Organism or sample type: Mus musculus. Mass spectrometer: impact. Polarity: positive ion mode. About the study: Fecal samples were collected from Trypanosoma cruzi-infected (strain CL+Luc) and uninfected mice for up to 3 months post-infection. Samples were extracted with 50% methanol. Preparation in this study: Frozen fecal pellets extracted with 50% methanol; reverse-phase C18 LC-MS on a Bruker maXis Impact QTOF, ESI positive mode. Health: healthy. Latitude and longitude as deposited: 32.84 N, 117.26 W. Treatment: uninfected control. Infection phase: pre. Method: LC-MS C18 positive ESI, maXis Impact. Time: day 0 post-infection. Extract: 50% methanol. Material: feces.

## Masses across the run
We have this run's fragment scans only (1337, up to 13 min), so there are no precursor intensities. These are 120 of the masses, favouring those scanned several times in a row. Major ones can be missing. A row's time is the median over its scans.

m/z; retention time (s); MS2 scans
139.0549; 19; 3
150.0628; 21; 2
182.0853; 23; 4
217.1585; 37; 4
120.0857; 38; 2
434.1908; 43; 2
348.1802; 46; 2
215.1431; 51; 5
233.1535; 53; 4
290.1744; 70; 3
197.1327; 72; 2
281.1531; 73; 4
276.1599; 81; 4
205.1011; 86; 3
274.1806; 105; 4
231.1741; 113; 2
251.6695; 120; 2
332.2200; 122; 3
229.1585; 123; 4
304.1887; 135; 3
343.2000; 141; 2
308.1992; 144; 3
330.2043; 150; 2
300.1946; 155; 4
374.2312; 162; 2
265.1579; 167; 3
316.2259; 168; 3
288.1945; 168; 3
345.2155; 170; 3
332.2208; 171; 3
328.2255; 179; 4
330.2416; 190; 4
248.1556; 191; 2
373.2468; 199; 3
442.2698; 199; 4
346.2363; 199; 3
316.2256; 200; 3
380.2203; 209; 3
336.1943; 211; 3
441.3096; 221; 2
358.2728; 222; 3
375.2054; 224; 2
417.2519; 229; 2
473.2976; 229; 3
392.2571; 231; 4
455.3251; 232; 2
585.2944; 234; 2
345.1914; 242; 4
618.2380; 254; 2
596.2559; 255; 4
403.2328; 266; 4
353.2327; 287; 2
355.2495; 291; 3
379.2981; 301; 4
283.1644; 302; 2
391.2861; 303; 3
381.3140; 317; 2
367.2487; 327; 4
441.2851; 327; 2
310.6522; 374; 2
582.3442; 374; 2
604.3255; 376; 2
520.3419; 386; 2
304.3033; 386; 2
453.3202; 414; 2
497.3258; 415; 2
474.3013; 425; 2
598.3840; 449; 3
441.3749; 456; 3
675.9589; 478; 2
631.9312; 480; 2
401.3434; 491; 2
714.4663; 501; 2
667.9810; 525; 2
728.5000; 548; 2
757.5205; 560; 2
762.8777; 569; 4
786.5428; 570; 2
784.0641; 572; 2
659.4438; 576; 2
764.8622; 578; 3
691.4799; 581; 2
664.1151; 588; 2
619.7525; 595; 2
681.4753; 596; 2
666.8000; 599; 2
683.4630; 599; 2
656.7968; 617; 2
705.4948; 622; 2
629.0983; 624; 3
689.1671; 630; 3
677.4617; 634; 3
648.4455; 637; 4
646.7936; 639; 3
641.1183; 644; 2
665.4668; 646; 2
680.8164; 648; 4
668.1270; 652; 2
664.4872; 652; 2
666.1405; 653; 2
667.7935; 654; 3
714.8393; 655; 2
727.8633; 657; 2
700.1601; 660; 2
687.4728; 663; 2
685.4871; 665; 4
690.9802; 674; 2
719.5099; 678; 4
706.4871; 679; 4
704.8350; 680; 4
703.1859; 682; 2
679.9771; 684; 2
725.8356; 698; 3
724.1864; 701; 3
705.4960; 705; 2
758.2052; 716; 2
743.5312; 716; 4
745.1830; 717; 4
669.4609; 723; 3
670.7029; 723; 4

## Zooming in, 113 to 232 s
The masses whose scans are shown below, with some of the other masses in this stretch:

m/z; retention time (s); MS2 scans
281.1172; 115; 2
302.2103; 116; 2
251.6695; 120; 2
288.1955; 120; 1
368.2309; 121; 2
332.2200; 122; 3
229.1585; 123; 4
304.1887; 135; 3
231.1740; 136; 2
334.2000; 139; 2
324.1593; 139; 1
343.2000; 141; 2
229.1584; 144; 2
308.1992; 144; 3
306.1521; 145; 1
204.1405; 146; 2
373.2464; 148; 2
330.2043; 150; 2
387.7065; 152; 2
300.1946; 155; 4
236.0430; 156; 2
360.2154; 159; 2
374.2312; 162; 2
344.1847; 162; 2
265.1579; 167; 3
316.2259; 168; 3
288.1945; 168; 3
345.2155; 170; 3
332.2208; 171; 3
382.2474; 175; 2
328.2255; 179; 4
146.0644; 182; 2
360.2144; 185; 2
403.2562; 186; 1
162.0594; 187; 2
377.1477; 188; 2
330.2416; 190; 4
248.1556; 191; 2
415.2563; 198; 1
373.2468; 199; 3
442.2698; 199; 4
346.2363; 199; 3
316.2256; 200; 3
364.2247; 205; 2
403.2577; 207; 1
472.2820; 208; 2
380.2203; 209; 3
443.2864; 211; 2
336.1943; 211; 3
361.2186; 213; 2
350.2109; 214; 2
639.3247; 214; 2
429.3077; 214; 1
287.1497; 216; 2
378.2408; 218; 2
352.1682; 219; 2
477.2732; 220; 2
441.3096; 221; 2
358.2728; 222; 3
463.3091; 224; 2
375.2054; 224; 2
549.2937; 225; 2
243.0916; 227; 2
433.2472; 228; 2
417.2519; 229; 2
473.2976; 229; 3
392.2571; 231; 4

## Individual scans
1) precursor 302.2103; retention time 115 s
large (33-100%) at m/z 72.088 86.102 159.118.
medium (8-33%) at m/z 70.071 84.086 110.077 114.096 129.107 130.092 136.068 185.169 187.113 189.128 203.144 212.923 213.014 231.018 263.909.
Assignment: Best ion formula, uncertain: C14H28N3O4+. A better scan would help confirm this. Some main peaks are unassigned, so the spectrum may be mixed.

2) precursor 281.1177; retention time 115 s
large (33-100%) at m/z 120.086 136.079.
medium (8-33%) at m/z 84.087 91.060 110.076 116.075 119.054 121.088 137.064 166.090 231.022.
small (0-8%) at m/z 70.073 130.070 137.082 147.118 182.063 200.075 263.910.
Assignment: Ranked ion formulas (unconfirmed): C10H21N2O5S+, score 0.14.

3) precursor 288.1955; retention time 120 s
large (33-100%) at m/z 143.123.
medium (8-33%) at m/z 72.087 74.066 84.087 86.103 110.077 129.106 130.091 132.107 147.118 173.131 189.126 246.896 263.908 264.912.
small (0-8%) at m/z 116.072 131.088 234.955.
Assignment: Not annotated.

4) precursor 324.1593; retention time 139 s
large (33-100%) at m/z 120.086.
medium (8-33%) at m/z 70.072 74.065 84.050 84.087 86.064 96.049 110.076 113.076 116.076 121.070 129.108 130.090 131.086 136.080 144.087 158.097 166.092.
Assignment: The ion is C15H22N3O5+. A better scan would help confirm this. Some main peaks are unassigned, so the spectrum may be mixed.

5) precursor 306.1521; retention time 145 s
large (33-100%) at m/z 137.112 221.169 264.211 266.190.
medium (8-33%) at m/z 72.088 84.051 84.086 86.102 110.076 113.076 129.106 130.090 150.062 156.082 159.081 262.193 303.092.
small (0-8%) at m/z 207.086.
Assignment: Not annotated.

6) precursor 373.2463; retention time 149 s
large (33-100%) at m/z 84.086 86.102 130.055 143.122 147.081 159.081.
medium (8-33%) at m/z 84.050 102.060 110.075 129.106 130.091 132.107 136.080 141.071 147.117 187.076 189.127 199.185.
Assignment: The ion is C17H33N4O5+. Some main peaks are unassigned, so the spectrum may be mixed.

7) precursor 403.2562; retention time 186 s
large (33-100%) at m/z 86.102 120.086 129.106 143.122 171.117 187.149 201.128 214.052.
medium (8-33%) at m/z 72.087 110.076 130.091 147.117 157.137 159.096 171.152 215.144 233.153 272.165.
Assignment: Unknown.

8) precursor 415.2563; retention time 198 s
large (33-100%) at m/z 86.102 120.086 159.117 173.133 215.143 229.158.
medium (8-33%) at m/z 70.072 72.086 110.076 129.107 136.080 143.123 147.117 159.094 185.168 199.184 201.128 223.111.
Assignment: Not annotated.

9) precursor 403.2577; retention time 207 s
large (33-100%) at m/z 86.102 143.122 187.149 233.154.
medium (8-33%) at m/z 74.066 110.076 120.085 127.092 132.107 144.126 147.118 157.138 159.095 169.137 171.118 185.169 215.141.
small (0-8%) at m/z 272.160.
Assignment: Best ion formula, uncertain: C18H35N4O6+. A better scan would help confirm this. Some main peaks are unassigned, so the spectrum may be mixed.

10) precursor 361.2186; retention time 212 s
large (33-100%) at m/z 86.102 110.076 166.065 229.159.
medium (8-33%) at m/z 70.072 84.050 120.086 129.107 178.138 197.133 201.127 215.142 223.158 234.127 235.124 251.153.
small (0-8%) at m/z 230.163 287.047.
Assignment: Unassigned.

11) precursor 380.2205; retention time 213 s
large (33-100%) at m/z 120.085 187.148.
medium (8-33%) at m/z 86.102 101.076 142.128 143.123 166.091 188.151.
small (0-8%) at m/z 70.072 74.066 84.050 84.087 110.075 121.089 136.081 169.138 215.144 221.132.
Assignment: Likely formula C19H29N3O5 ([M+H]+, ion C19H30N3O5+).

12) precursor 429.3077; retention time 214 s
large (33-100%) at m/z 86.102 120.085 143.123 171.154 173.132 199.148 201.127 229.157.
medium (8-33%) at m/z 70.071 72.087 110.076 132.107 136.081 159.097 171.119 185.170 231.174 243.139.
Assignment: Not annotated.

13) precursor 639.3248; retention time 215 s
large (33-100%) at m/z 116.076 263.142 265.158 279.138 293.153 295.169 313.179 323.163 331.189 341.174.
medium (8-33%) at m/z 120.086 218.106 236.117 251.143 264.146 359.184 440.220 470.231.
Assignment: Best ion formula, uncertain: C30H47N4O11+. Estimated probability 0.64.
Candidates for C30H46N4O11 [M+H]+, with the chance of each:
  CC(C)CC(NC(=O)C(NCC(=O)C(O)C(O)C(O)CO)C(C)O)C(=O)NC(Cc1ccccc1)C(=O)N1CCCC1C(=O)O (in silico) (0.14)
  none of these (0.86)
Peak assignments:
  265.158 C14H21N2O3+
  331.189 C15H27N2O6+

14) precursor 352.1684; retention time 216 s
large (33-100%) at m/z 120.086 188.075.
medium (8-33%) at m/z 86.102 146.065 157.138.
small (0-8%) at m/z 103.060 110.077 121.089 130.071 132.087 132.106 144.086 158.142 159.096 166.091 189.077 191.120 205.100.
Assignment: Best ion formula, uncertain: C20H22N3O3+. A better scan would help confirm this. Some main peaks are unassigned, so the spectrum may be mixed.

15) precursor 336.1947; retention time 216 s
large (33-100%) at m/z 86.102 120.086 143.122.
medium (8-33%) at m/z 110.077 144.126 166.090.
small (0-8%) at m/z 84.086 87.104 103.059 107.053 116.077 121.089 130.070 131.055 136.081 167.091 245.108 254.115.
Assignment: The ion is C17H26N3O4+. Some main peaks are unassigned, so the spectrum may be mixed.

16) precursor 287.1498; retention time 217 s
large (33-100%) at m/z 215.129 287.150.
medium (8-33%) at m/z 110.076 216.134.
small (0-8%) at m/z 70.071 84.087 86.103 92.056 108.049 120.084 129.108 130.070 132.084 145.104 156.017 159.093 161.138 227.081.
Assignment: Likely formula C12H24O6 ([M+Na]+, ion C12H24NaO6+). A better scan would help confirm this. Estimated probability 0.80.
Candidates for C12H24O6 [M+Na]+, with the chance of each:
  3-[2-[2-(2-propoxyethoxy)ethoxy]ethoxy]propanoic acid, CCCOCCOCCOCCOCCC(=O)O (0.35)
  none of these (0.65)
Peak assignments:
  215.129 C11H19O4+
  287.150 precursor

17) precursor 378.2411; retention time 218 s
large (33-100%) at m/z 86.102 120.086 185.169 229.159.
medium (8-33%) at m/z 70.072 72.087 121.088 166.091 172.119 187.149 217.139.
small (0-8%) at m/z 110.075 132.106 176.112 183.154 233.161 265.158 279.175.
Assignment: Best ion formula, uncertain: C20H32N3O4+. A better scan would help confirm this. Some main peaks are unassigned, so the spectrum may be mixed.

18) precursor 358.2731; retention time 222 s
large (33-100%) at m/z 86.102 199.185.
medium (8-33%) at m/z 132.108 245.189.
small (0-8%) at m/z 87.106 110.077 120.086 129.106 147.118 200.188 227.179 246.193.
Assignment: Best ion formula, uncertain: C18H36N3O4+. Some main peaks are unassigned, so the spectrum may be mixed.

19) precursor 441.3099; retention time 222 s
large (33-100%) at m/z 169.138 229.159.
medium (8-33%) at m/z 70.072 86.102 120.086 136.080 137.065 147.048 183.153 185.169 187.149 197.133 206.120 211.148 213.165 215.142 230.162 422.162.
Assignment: Likely formula C22H40N4O5 ([M+H]+, ion C22H41N4O5+).

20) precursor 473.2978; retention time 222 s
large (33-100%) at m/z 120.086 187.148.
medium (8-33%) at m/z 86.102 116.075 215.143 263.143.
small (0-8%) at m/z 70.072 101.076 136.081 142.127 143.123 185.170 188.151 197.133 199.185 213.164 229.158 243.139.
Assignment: Likely formula C22H40N4O7 ([M+H]+, ion C22H41N4O7+). A better scan would help confirm this. Estimated probability 0.81.
Peak assignments:
  187.148 C14H19+
  243.139 C16H19O2+

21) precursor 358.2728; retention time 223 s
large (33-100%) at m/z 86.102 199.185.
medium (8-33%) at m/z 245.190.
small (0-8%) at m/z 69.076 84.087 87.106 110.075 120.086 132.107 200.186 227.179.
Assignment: Best ion formula, uncertain: C18H36N3O4+. Some main peaks are unassigned, so the spectrum may be mixed.

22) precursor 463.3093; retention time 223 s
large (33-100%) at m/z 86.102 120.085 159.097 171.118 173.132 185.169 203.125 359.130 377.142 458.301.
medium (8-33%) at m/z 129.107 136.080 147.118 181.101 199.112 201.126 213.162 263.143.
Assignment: Not annotated.

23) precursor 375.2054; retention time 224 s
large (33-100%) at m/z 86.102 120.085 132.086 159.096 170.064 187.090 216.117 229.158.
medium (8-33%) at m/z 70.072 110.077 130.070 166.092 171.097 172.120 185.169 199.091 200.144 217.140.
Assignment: Best ion formula, uncertain: C19H27N4O4+. A better scan would help confirm this. Some main peaks are unassigned, so the spectrum may be mixed.

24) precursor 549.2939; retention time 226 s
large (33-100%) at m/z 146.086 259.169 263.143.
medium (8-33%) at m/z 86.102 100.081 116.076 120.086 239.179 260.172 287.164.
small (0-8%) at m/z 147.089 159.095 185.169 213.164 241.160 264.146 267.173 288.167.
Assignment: Best ion formula, uncertain: C27H41N4O8+. Estimated probability 0.63.
Peak assignments:
  213.164 C16H21+
  241.160 C17H21O+

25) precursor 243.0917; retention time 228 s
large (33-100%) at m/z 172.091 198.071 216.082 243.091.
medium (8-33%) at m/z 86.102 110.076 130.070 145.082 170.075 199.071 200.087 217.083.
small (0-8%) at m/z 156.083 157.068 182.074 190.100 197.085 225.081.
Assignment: [M+H]+ of C12H10N4O2, probably lumichrome, Cc1cc2nc3[nH]c(=O)[nH]c(=O)c3nc2cc1C. Some main peaks are unassigned, so the spectrum may be mixed.

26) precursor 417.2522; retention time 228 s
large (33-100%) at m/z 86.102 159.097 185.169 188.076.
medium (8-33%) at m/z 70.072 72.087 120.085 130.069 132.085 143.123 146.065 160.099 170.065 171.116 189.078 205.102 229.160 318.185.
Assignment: The ion is C22H33N4O4+. Some main peaks are unassigned, so the spectrum may be mixed.

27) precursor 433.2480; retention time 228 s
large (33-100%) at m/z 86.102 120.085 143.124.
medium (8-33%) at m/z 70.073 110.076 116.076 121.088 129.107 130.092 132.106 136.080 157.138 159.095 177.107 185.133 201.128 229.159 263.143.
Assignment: Best ion formula, uncertain: C22H33N4O5+. Some main peaks are unassigned, so the spectrum may be mixed.

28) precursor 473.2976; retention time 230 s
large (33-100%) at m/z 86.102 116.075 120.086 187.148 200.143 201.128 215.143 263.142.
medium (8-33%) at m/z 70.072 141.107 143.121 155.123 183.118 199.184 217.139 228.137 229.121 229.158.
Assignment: Best ion formula, uncertain: C22H41N4O7+. A better scan would help confirm this.

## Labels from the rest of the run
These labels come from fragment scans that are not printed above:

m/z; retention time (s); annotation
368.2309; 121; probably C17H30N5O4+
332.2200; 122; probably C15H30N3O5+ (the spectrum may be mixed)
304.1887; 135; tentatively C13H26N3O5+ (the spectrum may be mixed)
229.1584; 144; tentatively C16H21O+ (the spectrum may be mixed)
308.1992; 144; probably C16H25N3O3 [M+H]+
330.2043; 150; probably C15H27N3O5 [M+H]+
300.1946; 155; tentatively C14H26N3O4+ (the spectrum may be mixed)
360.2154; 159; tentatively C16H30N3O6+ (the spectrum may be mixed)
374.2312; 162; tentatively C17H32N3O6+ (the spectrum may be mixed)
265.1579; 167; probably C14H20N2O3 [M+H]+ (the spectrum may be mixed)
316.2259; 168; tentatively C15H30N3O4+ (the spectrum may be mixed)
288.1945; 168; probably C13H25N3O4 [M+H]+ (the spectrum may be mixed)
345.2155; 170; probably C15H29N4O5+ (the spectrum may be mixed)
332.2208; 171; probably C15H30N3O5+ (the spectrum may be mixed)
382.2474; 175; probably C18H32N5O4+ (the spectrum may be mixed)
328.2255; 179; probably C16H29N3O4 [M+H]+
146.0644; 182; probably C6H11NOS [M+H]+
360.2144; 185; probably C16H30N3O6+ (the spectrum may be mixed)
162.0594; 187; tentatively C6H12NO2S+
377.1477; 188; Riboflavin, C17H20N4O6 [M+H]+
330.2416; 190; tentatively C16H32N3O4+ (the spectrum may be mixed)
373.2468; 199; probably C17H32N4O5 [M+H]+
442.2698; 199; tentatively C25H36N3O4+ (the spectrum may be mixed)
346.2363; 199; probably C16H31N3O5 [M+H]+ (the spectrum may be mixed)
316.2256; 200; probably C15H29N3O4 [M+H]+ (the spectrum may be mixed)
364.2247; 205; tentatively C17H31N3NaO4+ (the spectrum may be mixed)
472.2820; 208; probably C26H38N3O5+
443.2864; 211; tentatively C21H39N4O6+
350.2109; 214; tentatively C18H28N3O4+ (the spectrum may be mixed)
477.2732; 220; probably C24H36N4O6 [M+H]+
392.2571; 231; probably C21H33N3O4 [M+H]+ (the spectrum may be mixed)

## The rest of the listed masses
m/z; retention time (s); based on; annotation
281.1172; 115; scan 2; no label
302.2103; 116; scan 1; tentatively C14H28N3O4+ (the spectrum may be mixed)
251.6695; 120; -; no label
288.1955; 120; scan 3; no label
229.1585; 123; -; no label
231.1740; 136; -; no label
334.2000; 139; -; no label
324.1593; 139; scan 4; probably C15H22N3O5+ (the spectrum may be mixed)
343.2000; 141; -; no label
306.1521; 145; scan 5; no label
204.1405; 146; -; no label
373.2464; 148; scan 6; probably C17H33N4O5+ (the spectrum may be mixed)
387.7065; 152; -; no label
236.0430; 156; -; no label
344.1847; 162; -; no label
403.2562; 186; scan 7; no label
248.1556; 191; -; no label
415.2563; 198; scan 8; no label
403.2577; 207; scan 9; tentatively C18H35N4O6+ (the spectrum may be mixed)
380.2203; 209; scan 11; probably C19H29N3O5 [M+H]+
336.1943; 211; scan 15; probably C17H26N3O4+ (the spectrum may be mixed)
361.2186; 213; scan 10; no label
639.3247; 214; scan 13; tentatively C30H47N4O11+
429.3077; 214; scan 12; no label
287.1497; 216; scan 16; probably C12H24O6 [M+Na]+
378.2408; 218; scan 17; tentatively C20H32N3O4+ (the spectrum may be mixed)
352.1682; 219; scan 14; tentatively C20H22N3O3+ (the spectrum may be mixed)
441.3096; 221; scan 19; probably C22H40N4O5 [M+H]+
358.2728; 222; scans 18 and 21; tentatively C18H36N3O4+ (the spectrum may be mixed)
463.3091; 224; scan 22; no label
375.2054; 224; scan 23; tentatively C19H27N4O4+ (the spectrum may be mixed)
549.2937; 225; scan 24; tentatively C27H41N4O8+
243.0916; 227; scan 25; likely lumichrome, C12H10N4O2 [M+H]+ (the spectrum may be mixed)
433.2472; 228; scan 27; tentatively C22H33N4O5+ (the spectrum may be mixed)
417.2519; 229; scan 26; probably C22H33N4O4+ (the spectrum may be mixed)
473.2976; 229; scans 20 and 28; probably C22H40N4O7 [M+H]+